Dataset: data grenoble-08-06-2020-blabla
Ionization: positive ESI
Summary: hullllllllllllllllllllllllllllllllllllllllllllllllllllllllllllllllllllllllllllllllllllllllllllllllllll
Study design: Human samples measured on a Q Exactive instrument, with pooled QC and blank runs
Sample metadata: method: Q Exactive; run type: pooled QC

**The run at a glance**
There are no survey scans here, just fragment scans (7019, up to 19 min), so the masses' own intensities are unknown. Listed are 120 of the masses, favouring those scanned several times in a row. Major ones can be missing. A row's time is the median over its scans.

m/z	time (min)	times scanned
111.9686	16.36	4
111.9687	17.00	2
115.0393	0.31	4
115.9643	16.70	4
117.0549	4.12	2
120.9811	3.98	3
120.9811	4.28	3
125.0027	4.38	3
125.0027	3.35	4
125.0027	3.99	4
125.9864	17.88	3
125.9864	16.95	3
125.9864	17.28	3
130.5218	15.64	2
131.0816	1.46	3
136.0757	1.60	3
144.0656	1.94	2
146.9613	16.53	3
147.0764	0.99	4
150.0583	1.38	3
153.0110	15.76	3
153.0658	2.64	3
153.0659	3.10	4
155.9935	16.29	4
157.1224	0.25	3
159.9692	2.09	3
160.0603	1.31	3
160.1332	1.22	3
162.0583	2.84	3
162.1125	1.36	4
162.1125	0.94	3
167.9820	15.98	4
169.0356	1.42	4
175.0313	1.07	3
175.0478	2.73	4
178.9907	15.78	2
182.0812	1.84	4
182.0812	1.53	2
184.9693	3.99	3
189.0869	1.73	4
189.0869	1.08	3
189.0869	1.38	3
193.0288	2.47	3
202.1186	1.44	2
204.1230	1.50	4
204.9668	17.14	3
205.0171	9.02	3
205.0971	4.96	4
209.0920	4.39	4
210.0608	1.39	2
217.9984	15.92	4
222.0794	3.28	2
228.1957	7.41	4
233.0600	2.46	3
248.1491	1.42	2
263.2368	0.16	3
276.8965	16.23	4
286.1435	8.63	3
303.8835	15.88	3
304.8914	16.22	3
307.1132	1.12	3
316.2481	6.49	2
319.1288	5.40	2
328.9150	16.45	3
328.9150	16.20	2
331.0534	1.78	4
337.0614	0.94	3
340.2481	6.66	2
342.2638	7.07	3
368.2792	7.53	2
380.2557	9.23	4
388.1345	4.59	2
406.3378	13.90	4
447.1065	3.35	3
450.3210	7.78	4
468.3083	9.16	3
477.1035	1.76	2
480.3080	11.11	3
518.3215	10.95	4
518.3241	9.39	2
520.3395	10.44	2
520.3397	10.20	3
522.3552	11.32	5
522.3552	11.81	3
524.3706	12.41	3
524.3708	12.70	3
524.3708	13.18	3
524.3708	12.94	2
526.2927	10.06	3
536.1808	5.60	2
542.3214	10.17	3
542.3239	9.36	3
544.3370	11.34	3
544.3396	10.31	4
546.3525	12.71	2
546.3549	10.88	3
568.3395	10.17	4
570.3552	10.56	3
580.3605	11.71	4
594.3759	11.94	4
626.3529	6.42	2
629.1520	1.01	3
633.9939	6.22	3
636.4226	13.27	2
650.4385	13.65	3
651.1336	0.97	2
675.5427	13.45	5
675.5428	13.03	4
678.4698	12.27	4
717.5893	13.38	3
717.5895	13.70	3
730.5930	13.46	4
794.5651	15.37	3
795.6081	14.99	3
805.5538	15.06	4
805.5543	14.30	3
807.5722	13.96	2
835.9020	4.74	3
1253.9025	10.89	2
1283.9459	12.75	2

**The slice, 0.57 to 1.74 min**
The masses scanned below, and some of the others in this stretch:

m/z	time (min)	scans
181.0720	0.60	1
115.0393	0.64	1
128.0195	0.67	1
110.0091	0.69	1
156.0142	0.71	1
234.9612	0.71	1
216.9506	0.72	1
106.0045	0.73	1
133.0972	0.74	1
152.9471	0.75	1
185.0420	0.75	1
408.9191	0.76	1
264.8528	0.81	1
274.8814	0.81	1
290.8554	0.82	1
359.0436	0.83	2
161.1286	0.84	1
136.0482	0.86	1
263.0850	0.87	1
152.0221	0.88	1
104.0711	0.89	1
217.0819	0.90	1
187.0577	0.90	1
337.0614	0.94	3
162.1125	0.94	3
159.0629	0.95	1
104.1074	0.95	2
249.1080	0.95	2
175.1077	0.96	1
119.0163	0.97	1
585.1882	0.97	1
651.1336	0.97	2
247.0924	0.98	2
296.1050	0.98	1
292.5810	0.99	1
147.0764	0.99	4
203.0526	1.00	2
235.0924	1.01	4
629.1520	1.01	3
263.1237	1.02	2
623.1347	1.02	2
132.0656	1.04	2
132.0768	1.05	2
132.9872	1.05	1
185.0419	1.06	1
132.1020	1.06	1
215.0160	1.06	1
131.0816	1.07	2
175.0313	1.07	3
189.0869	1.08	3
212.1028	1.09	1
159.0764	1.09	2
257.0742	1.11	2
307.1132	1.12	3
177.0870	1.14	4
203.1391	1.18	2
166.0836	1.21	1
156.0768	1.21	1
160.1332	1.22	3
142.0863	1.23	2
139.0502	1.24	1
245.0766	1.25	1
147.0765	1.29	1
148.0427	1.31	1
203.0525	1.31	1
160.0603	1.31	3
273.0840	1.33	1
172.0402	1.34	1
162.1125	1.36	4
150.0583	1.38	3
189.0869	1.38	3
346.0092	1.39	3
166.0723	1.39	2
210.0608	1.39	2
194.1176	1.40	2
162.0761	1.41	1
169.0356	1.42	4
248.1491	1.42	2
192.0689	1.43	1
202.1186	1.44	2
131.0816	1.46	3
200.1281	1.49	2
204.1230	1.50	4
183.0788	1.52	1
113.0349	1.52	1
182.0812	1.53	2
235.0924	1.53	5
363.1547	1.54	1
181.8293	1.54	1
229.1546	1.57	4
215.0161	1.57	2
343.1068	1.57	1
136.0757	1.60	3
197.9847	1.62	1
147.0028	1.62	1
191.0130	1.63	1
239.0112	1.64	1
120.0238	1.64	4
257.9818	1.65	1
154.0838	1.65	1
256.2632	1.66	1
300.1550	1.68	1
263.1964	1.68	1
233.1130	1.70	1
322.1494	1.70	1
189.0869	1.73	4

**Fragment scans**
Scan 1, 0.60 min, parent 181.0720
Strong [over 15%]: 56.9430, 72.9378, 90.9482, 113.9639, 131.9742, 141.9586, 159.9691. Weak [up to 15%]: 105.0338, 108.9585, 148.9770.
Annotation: Ion formula probably C7H9N4O2+. This spectrum alone may not be enough to confirm it. Some main peaks are unassigned, so the spectrum may be mixed.

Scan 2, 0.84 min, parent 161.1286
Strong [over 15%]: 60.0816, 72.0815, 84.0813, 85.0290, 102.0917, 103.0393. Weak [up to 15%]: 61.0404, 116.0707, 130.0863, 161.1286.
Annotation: Ion formula probably C7H17N2O2+.
Assigned peaks: 161.1286: precursor; 130.0863: C6H12NO2+ (CH5N lost); 116.0707: C5H10NO2+ (C2H7N lost); 102.0917: C5H12NO+ (C2H5NO lost); 85.0290: C4H5O2+; 84.0813: C5H10N+ (C2H7NO2 lost); 72.0815: C4H10N+ (C3H7NO2 lost); 60.0816: C3H10N+

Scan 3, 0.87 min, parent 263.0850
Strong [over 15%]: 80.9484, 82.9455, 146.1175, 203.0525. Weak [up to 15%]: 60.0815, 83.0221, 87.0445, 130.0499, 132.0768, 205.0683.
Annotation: No confident match or formula.

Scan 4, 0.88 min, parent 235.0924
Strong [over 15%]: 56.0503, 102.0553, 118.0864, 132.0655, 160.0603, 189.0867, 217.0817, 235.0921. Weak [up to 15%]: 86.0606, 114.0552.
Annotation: [M+H]+ of C8H14N2O6, probably Ethylenediaminetriacetic acid, O=C(O)CNCCN(CC(=O)O)CC(=O)O.
Assigned peaks: 235.0921: precursor; 217.0817: C8H13N2O5+ (H2O lost); 189.0867: C7H13N2O4+ (CH2O2 lost); 160.0603: C6H10NO4+ (piece *CCN(CC(=O)O)CC(=O)O); 132.0655: C5H10NO3+; 118.0864: C5H12NO2+; 114.0552: C5H8NO2+; 102.0553: C4H8NO2+ (piece *CCNCC(=O)O); 86.0606: C4H8NO+; 56.0503: C3H6N+
Chance of each structure for C8H14N2O6 [M+H]+: Ethylenediaminetriacetic acid, O=C(O)CNCCN(CC(=O)O)CC(=O)O (0.71); other (0.29)

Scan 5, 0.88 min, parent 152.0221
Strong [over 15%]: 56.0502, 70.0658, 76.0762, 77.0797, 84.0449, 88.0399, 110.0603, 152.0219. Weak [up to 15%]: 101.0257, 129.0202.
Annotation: Ion formula probably C4H7KN3O+. Another ion of the same compound would help confirm this.

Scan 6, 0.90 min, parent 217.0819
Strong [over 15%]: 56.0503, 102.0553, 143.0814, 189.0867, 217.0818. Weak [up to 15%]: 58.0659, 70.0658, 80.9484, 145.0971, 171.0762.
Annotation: Ion C8H13N2O5+, likely [M+H]+ of C8H12N2O5; structure open.
Assigned peaks: 217.0818: precursor; 189.0867: C7H13N2O4+ (CO lost); 171.0762: C7H11N2O3+ (CH2O2 lost); 145.0971: C6H13N2O2+ (C2O3 lost); 143.0814: C6H11N2O2+ (C2H2O3 lost); 102.0553: C4H8NO2+; 70.0658: C4H8N+; 58.0659: C3H8N+; 56.0503: C3H6N+
Chance of each structure: 2-[4-(carboxymethyl)-3-oxopiperazin-1-yl]acetic acid, O=C(O)CN1CCN(CC(=O)O)C(=O)C1 as [M+H]+ (0.29); Ethylenediaminetriacetic acid, O=C(O)CNCCN(CC(=O)O)CC(=O)O as [M+H-H2O]+ (0.18); other (0.53)

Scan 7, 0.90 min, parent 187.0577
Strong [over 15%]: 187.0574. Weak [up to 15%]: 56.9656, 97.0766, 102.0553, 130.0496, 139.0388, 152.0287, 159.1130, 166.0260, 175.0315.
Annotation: Ion formula probably C6H12NaO5+. Another ion of the same compound would help confirm this.

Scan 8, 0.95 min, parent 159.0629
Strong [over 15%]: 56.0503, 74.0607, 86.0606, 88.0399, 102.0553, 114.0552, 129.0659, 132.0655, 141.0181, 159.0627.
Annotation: Fragments with one fitting formula: 129.0659 C5H9N2O2+, 114.0552 C5H8NO2+, 102.0553 C4H8NO2+, 88.0399 C3H6NO2+, 86.0606 C4H8NO+.

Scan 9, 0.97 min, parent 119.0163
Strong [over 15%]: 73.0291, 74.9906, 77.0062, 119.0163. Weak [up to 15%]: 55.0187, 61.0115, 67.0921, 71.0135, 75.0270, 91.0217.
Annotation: Candidate ion formulas, none certain: C4H7O2S+, score 0.36. Losses from the precursor: C2H2O to 77.0062, CO2 to 75.0270. Fragments with one fitting formula: 73.0291 C3H5O2+.

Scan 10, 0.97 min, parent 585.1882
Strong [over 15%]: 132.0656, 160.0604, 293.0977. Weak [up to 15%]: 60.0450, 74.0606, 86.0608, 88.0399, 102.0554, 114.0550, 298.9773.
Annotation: Ion formula C20H33N4O16+; adduct and structure open. Likely class: Carboxylic acids and derivatives.
Assigned peaks: 160.0604: C6H10NO4+; 132.0656: C5H10NO3+; 114.0550: C5H8NO2+; 102.0554: C4H8NO2+; 88.0399: C3H6NO2+; 86.0608: C4H8NO+; 74.0606: C3H8NO+; 60.0450: C2H6NO+

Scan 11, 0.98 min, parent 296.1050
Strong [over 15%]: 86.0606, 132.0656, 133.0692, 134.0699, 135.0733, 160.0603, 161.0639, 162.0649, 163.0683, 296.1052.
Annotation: Fragments with one fitting formula: 132.0656 C5H10NO3+, 86.0606 C4H8NO+.

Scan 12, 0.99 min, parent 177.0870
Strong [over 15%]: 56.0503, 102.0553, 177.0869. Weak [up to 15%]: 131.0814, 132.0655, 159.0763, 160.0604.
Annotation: [M+H]+ of C6H12N2O4, probably Ethylenediaminediacetic acid, O=C(O)CNCCNCC(=O)O.
Assigned peaks: 177.0869: precursor; 160.0604: C6H10NO4+ (NH3 lost); 159.0763: C6H11N2O3+ (H2O lost); 132.0655: C5H10NO3+ (CH3NO lost); 131.0814: C5H11N2O2+ (CH2O2 lost); 102.0553: C4H8NO2+ (piece *CCNCC(=O)O); 56.0503: C3H6N+
Chance of each structure for C6H12N2O4 [M+H]+: Ethylenediaminediacetic acid, O=C(O)CNCCNCC(=O)O (0.72); 2-[2-aminoethyl(carboxymethyl)amino]acetic acid, NCCN(CC(=O)O)CC(=O)O (0.11); other (0.17)

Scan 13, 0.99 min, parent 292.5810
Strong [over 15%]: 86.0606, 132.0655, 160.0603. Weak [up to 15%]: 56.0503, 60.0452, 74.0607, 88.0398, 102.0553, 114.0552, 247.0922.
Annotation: Fragments with one fitting formula: 88.0398 C3H6NO2+, 86.0606 C4H8NO+, 74.0607 C3H8NO+.

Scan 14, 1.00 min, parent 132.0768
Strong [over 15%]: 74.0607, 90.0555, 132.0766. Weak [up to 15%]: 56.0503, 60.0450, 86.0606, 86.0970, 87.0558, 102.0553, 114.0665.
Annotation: [M+H]+ of C4H9N3O2, probably Creatine, CN(CC(=O)O)C(=N)N. Likely class: Carboxylic acids and derivatives.
Assigned peaks: 132.0766: precursor; 90.0555: C3H8NO2+ (CH2N2 lost); 74.0607: C3H8NO+ (CH2N2O lost); 56.0503: C3H6N+ (CH4N2O2 lost)
Chance of each structure for C4H9N3O2 [M+H]+: Creatine, CN(CC(=O)O)C(=N)N (0.86); other (0.14)

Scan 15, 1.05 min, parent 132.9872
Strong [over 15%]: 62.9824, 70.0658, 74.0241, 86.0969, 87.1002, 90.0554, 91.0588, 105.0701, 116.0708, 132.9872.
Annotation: No confident match or formula.

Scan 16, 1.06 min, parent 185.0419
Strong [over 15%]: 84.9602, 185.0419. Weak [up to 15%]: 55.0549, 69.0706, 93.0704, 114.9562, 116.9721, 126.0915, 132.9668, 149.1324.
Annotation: Ion formula probably C6H10NaO5+. This scan alone may not settle the call.

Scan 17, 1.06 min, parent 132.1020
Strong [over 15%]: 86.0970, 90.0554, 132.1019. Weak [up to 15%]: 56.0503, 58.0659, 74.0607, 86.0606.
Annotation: Tentatively Leucine, CC(C)CC(N)C(=O)O or a related isomer (C6H13NO2, [M+H]+).
Assigned peaks: 132.1019: precursor; 90.0554: C3H8NO2+ (C3H6 lost); 86.0970: C5H12N+ (CH2O2 lost); 86.0606: C4H8NO+ (C2H6O lost); 74.0607: C3H8NO+ (C3H6O lost); 58.0659: C3H8N+ (C3H6O2 lost)

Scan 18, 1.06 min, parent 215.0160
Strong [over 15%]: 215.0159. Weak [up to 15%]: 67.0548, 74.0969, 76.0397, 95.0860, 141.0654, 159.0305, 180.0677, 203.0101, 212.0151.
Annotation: Not annotated.

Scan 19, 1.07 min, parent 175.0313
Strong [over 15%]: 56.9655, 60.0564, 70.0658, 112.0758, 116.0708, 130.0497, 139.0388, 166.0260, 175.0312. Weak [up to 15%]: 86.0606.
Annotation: Not annotated.

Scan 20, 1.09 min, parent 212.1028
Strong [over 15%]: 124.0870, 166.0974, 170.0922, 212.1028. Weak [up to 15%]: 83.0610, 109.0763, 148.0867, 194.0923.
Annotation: [M+H]+ of C9H13N3O3; best candidate, uncertain: N-Acetyl-1-methyl-histidine, CC(=O)NC(Cc1cn(C)cn1)C(=O)O. Likely class: Carboxylic acids and derivatives.
Assigned peaks: 212.1028: precursor; 194.0923: C9H12N3O2+ (H2O lost); 170.0922: C7H12N3O2+ (C2H2O lost); 166.0974: C8H12N3O+ (CH2O2 lost); 124.0870: C6H10N3+ (C3H4O3 lost); 109.0763: C6H9N2+
Chance of each structure for C9H13N3O3 [M+H]+: N-Acetyl-1-methyl-histidine, CC(=O)NC(Cc1cn(C)cn1)C(=O)O (0.52); N-Acetyl-3-methylhistidine, CC(=O)NC(Cc1cncn1C)C(=O)O (0.05); other (0.43)

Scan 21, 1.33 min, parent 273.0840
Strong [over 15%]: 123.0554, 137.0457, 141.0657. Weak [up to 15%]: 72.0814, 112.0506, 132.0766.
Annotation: The ion at 137.0457 would be the monomer if this is a proton-bound dimer. Fragments with one fitting formula: 137.0457 C5H5N4O+, 123.0554 C6H7N2O+.

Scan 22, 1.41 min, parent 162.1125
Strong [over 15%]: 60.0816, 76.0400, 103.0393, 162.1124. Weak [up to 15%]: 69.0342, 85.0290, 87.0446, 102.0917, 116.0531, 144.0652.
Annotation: Tentatively Carnitine, C[N+](C)(C)CC(O)CC(=O)O or a related isomer (C7H16NO3, [M]+).
Assigned peaks: 162.1124: precursor; 103.0393: C4H7O3+ (C3H9N lost); 102.0917: C5H12NO+ (C2H4O2 lost); 87.0446: C4H7O2+ (C3H9NO lost); 85.0290: C4H5O2+; 76.0400: C2H6NO2+ (C5H10O lost); 69.0342: C4H5O+; 60.0816: C3H10N+
Chance of each structure for C7H16NO3 [M]+: Carnitine, C[N+](C)(C)CC(O)CC(=O)O (0.50); other (0.50)

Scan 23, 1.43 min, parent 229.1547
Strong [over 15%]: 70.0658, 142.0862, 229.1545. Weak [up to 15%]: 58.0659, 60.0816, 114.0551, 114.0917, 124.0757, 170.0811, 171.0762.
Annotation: [M]+ of C11H21N2O3, probably Tmap, CC(C(=O)N1CCCC1C(=O)[O-])[N+](C)(C)C.
Assigned peaks: 229.1545: precursor; 171.0762: C7H11N2O3+ (C4H10 lost); 170.0811: C8H12NO3+ (C3H9N lost); 142.0862: C7H12NO2+ (C4H9NO lost); 124.0757: C7H10NO+; 114.0917: C6H12NO+; 114.0551: C5H8NO2+; 70.0658: C4H8N+ pyrrolinium (proline/pyrrolidine immonium); 60.0816: C3H10N+ protonated trimethylamine; 58.0659: C3H8N+
Chance of each structure for C11H20N2O3 [M]+: Tmap, CC(C(=O)N1CCCC1C(=O)[O-])[N+](C)(C)C (0.70); other (0.30)

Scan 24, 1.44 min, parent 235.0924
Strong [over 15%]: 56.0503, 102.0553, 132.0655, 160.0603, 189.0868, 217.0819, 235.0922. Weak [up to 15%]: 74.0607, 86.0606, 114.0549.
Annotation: [M+H]+ of C8H14N2O6, probably Ethylenediaminetriacetic acid, O=C(O)CNCCN(CC(=O)O)CC(=O)O.
Assigned peaks: 235.0922: precursor; 217.0819: C8H13N2O5+ (H2O lost); 189.0868: C7H13N2O4+ (CH2O2 lost); 160.0603: C6H10NO4+ (piece *CCN(CC(=O)O)CC(=O)O); 132.0655: C5H10NO3+; 114.0549: C5H8NO2+; 102.0553: C4H8NO2+ (piece *CCNCC(=O)O); 86.0606: C4H8NO+; 74.0607: C3H8NO+; 56.0503: C3H6N+
Chance of each structure for C8H14N2O6 [M+H]+: Ethylenediaminetriacetic acid, O=C(O)CNCCN(CC(=O)O)CC(=O)O (0.71); other (0.29)

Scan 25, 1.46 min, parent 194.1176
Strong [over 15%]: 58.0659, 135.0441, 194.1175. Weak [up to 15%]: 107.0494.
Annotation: [M]+ of C11H16NO2; best candidate, uncertain: (4-carboxyphenyl)methyl-trimethylazanium, C[N+](C)(C)Cc1ccc(C(=O)O)cc1.
Assigned peaks: 194.1175: precursor; 135.0441: C8H7O2+ (C3H9N lost); 107.0494: C7H7O+ (C4H9NO lost); 58.0659: C3H8N+
Chance of each structure for C11H16NO2 [M]+: (4-carboxyphenyl)methyl-trimethylazanium, C[N+](C)(C)Cc1ccc(C(=O)O)cc1 (0.58); (3-carboxyphenyl)methyl-trimethylazanium, C[N+](C)(C)Cc1cccc(C(=O)O)c1 (0.06); other (0.36)

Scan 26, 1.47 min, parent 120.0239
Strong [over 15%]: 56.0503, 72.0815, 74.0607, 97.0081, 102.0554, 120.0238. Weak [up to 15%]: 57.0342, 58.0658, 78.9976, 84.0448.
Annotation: Not annotated.

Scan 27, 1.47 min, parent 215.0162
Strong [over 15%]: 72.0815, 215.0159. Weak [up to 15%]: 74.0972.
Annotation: Ion formula probably C6H8NaO7+. Another ion of the same compound would help confirm this. Some main peaks are unassigned, so the spectrum may be mixed.

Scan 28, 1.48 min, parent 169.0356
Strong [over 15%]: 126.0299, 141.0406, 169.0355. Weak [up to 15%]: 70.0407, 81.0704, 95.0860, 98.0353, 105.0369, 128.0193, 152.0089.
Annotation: [M+H]+ of C5H4N4O3, probably Uric acid, O=c1[nH]c(=O)c2[nH]c(O)nc2[nH]1.
Assigned peaks: 169.0355: precursor; 141.0406: C4H5N4O2+ (CO lost); 126.0299: C4H4N3O2+ (HNCO lost); 98.0353: C3H4N3O+ (C2HNO2 lost)
Chance of each structure for C5H4N4O3 [M+H]+: Uric acid, O=c1[nH]c(=O)c2[nH]c(O)nc2[nH]1 (0.85); 2,4-dihydro-1H-pyrazolo[4,3-d]pyrimidine-3,5,7-trione, O=c1[nH]c(=O)c2[nH][nH]c(=O)c2[nH]1 (0.04); other (0.11)

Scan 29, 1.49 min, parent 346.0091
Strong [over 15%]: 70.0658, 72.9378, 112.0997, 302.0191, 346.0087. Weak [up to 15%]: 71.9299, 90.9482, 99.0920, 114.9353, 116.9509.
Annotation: Probably not a sample metabolite as such: iron adduct ion, FeC10H14N2O8+.

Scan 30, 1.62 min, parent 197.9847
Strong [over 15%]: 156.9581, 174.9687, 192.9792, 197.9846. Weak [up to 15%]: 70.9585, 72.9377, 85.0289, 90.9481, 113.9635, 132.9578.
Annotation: Likely inorganic or metal-containing ion.

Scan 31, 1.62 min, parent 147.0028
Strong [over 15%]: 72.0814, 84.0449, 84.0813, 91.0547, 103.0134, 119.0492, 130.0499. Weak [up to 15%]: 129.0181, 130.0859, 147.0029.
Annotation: Losses from the precursor: CO2 to 103.0134.

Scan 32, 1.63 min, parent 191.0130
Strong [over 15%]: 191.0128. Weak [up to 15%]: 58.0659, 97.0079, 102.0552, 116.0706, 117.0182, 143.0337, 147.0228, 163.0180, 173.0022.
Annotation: Ion C5H7N2O4S+, likely [M+H]+ of C5H6N2O4S; structure open.
Assigned peaks: 191.0128: precursor; 173.0022: C5H5N2O3S+ (H2O lost); 163.0180: C4H7N2O3S+ (CO lost); 147.0228: C4H7N2O2S+ (CO2 lost); 117.0182: C4H5O4+ (CH2N2S lost)

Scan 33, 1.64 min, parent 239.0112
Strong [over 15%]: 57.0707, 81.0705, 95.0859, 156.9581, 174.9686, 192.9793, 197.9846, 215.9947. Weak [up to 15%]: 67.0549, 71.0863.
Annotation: Unassigned.

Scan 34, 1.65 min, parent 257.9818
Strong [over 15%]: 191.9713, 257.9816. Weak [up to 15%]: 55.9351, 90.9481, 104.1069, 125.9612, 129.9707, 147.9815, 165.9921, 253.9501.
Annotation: Likely inorganic or metal-containing ion.

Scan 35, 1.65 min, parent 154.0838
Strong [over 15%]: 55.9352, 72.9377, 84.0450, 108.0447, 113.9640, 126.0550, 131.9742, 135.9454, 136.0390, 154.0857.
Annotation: Ion formula C6H13NNaO2+; adduct and structure open. Another ion of the same compound would help confirm this.

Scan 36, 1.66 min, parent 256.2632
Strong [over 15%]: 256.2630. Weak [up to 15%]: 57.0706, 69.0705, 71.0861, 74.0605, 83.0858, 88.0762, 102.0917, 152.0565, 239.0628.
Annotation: Ion formula C16H34NO+; adduct and structure open.
Assigned peaks: 256.2630: precursor; 102.0917: C5H12NO+; 88.0762: C4H10NO+; 83.0858: C6H11+; 74.0605: C3H8NO+; 71.0861: C5H11+; 69.0705: C5H9+; 57.0706: C4H9+

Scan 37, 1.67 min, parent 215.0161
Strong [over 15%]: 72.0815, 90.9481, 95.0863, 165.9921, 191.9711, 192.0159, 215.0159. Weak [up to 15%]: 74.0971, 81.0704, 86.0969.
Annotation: Unassigned.

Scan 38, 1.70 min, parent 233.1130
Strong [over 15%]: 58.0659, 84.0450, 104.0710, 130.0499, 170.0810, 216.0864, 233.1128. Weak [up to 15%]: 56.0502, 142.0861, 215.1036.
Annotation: [M+H]+ of C9H16N2O5, probably gamma-Glutamyl-2-aminobutyric acid, CCC(NC(=O)CCC(N)C(=O)O)C(=O)O.
Assigned peaks: 233.1128: precursor; 216.0864: C9H14NO5+ (NH3 lost); 170.0810: C8H12NO3+ (CH5NO2 lost); 142.0861: C7H12NO2+ (C2H5NO3 lost); 130.0499: C5H8NO3+; 104.0710: C4H10NO2+; 84.0450: C4H6NO+; 58.0659: C3H8N+
Chance of each structure for C9H16N2O5 [M+H]+: gamma-Glutamyl-2-aminobutyric acid, CCC(NC(=O)CCC(N)C(=O)O)C(=O)O (0.83); other (0.17)

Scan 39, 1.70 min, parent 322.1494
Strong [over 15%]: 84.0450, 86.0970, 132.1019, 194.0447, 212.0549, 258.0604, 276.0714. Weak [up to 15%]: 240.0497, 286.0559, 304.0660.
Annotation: Ion C13H24NO8+, likely [M+H]+ of C13H23NO8; structure open.
Assigned peaks: 132.1019: C6H14NO2+; 86.0970: C5H12N+; 84.0450: C4H6NO+

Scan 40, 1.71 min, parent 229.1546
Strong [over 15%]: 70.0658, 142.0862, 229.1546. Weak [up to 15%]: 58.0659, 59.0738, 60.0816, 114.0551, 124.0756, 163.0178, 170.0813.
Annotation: [M]+ of C11H21N2O3, probably Tmap, CC(C(=O)N1CCCC1C(=O)[O-])[N+](C)(C)C. Likely class: Carboxylic acids and derivatives.
Assigned peaks: 229.1546: precursor; 170.0813: C8H12NO3+ (C3H9N lost); 142.0862: C7H12NO2+ (C4H9NO lost); 124.0756: C7H10NO+; 114.0551: C5H8NO2+; 70.0658: C4H8N+ pyrrolinium (proline/pyrrolidine immonium); 60.0816: C3H10N+ protonated trimethylamine; 58.0659: C3H8N+
Chance of each structure for C11H20N2O3 [M]+: Tmap, CC(C(=O)N1CCCC1C(=O)[O-])[N+](C)(C)C (0.70); other (0.30)

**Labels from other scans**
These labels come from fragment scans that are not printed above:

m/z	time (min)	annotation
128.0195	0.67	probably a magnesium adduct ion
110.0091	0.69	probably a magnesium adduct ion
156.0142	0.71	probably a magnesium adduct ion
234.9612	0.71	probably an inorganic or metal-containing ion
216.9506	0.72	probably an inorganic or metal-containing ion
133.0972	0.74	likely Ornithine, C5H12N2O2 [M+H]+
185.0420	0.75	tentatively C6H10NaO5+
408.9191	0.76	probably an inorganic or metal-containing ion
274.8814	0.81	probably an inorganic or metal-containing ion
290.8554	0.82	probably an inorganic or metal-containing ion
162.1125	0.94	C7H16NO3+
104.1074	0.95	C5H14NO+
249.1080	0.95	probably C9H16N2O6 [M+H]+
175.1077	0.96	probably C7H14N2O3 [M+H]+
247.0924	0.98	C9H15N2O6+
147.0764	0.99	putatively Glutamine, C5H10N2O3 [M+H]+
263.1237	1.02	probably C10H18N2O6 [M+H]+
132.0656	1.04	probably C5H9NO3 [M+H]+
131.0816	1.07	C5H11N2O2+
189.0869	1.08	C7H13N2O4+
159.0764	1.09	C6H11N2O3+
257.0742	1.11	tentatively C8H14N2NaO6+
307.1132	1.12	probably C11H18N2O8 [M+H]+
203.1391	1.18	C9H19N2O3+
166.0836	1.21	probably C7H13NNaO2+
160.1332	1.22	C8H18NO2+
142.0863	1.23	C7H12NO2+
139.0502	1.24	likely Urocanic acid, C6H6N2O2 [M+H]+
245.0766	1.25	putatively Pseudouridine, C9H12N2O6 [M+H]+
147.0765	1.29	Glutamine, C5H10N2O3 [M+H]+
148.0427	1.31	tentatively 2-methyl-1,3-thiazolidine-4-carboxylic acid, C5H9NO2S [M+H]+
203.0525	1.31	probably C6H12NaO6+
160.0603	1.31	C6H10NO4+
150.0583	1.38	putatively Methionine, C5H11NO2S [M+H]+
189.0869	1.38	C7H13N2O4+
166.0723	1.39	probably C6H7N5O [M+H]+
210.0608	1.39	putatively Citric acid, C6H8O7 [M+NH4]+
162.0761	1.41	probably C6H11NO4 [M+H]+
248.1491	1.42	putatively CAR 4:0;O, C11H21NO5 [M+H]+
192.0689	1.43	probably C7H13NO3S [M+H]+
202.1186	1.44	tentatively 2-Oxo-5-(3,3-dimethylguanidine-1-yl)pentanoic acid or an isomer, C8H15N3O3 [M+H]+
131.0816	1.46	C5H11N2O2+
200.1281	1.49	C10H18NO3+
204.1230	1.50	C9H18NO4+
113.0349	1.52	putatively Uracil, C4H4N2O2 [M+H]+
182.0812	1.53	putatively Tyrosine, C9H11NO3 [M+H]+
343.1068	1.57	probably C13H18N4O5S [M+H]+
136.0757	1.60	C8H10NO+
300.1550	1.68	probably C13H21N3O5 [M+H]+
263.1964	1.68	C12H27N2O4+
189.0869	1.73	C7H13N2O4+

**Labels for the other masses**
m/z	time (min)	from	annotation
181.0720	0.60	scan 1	tentatively C7H9N4O2+ (the spectrum may be mixed)
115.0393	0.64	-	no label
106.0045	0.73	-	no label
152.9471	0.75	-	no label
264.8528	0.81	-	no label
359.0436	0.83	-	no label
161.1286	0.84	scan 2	tentatively C7H17N2O2+
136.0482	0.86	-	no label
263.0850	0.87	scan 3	no label
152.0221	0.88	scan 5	tentatively C4H7KN3O+
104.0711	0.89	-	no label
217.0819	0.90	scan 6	probably C8H12N2O5 [M+H]+
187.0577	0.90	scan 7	tentatively C6H12NaO5+
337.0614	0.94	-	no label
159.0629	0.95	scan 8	no label
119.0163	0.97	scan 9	no label
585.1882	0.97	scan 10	C20H33N4O16+
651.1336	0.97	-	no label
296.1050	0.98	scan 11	no label
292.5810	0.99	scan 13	no label
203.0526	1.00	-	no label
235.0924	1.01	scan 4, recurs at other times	likely Ethylenediaminetriacetic acid, C8H14N2O6 [M+H]+ (perhaps background, or a peak's tail)
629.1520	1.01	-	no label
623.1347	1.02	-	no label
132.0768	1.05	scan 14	likely Creatine, C4H9N3O2 [M+H]+
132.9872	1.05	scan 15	no label
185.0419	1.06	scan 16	tentatively C6H10NaO5+
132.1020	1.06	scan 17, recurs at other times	tentatively Leucine or an isomer, C6H13NO2 [M+H]+ (perhaps background, or a peak's tail)
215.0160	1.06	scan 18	no label
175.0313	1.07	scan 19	no label
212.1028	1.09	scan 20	tentatively N-Acetyl-1-methyl-histidine, C9H13N3O3 [M+H]+
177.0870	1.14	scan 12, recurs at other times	likely Ethylenediaminediacetic acid, C6H12N2O4 [M+H]+ (perhaps background, or a peak's tail)
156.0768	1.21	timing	probably [M+NH4]+ of the molecule that gives 139.0502 (likely Urocanic acid)
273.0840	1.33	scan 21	no label
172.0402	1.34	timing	probably [M+Na]+ of the molecule that gives 150.0583 (putatively Methionine)
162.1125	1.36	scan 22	tentatively Carnitine or an isomer, C7H16NO3 [M]+
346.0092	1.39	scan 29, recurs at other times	probably an iron adduct ion (perhaps background, or a peak's tail)
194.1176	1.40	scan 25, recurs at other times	tentatively (4-carboxyphenyl)methyl-trimethylazanium, C11H16NO2 [M]+, usually a lab contaminant (perhaps background, or a peak's tail)
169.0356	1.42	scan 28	likely Uric acid, C5H4N4O3 [M+H]+
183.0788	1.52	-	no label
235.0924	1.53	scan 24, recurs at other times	likely Ethylenediaminetriacetic acid, C8H14N2O6 [M+H]+ (perhaps background, or a peak's tail)
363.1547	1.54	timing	probably [2M+H]+ of the molecule that gives 182.0812 (putatively Tyrosine)
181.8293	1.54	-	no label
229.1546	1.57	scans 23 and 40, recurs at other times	likely Tmap, C11H21N2O3 [M]+ (perhaps background, or a peak's tail)
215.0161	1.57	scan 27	tentatively C6H8NaO7+ (the spectrum may be mixed)
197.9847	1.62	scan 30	probably an inorganic or metal-containing ion
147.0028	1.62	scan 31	no label
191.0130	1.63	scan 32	probably C5H6N2O4S [M+H]+
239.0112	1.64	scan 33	no label
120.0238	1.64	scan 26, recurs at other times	no label (perhaps background, or a peak's tail)
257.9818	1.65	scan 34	probably an inorganic or metal-containing ion
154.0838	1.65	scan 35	probably C6H13NNaO2+
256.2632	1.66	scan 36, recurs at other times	C16H34NO+ (perhaps background, or a peak's tail)
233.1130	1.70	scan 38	likely gamma-Glutamyl-2-aminobutyric acid, C9H16N2O5 [M+H]+
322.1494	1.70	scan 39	probably C13H23NO8 [M+H]+

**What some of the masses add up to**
- At 1.24 min, 2 masses probably come from one molecule, likely Urocanic acid (C6H6N2O2): 139.0502 [M+H]+ and 156.0768 [M+NH4]+.
- At 1.38 min, 2 masses probably come from one molecule, putatively Methionine (C5H11NO2S): 150.0583 [M+H]+ and 172.0402 [M+Na]+.
- At 1.53 min, 2 masses probably come from one molecule, putatively Tyrosine (C9H11NO3): 182.0812 [M+H]+ and 363.1547 [2M+H]+.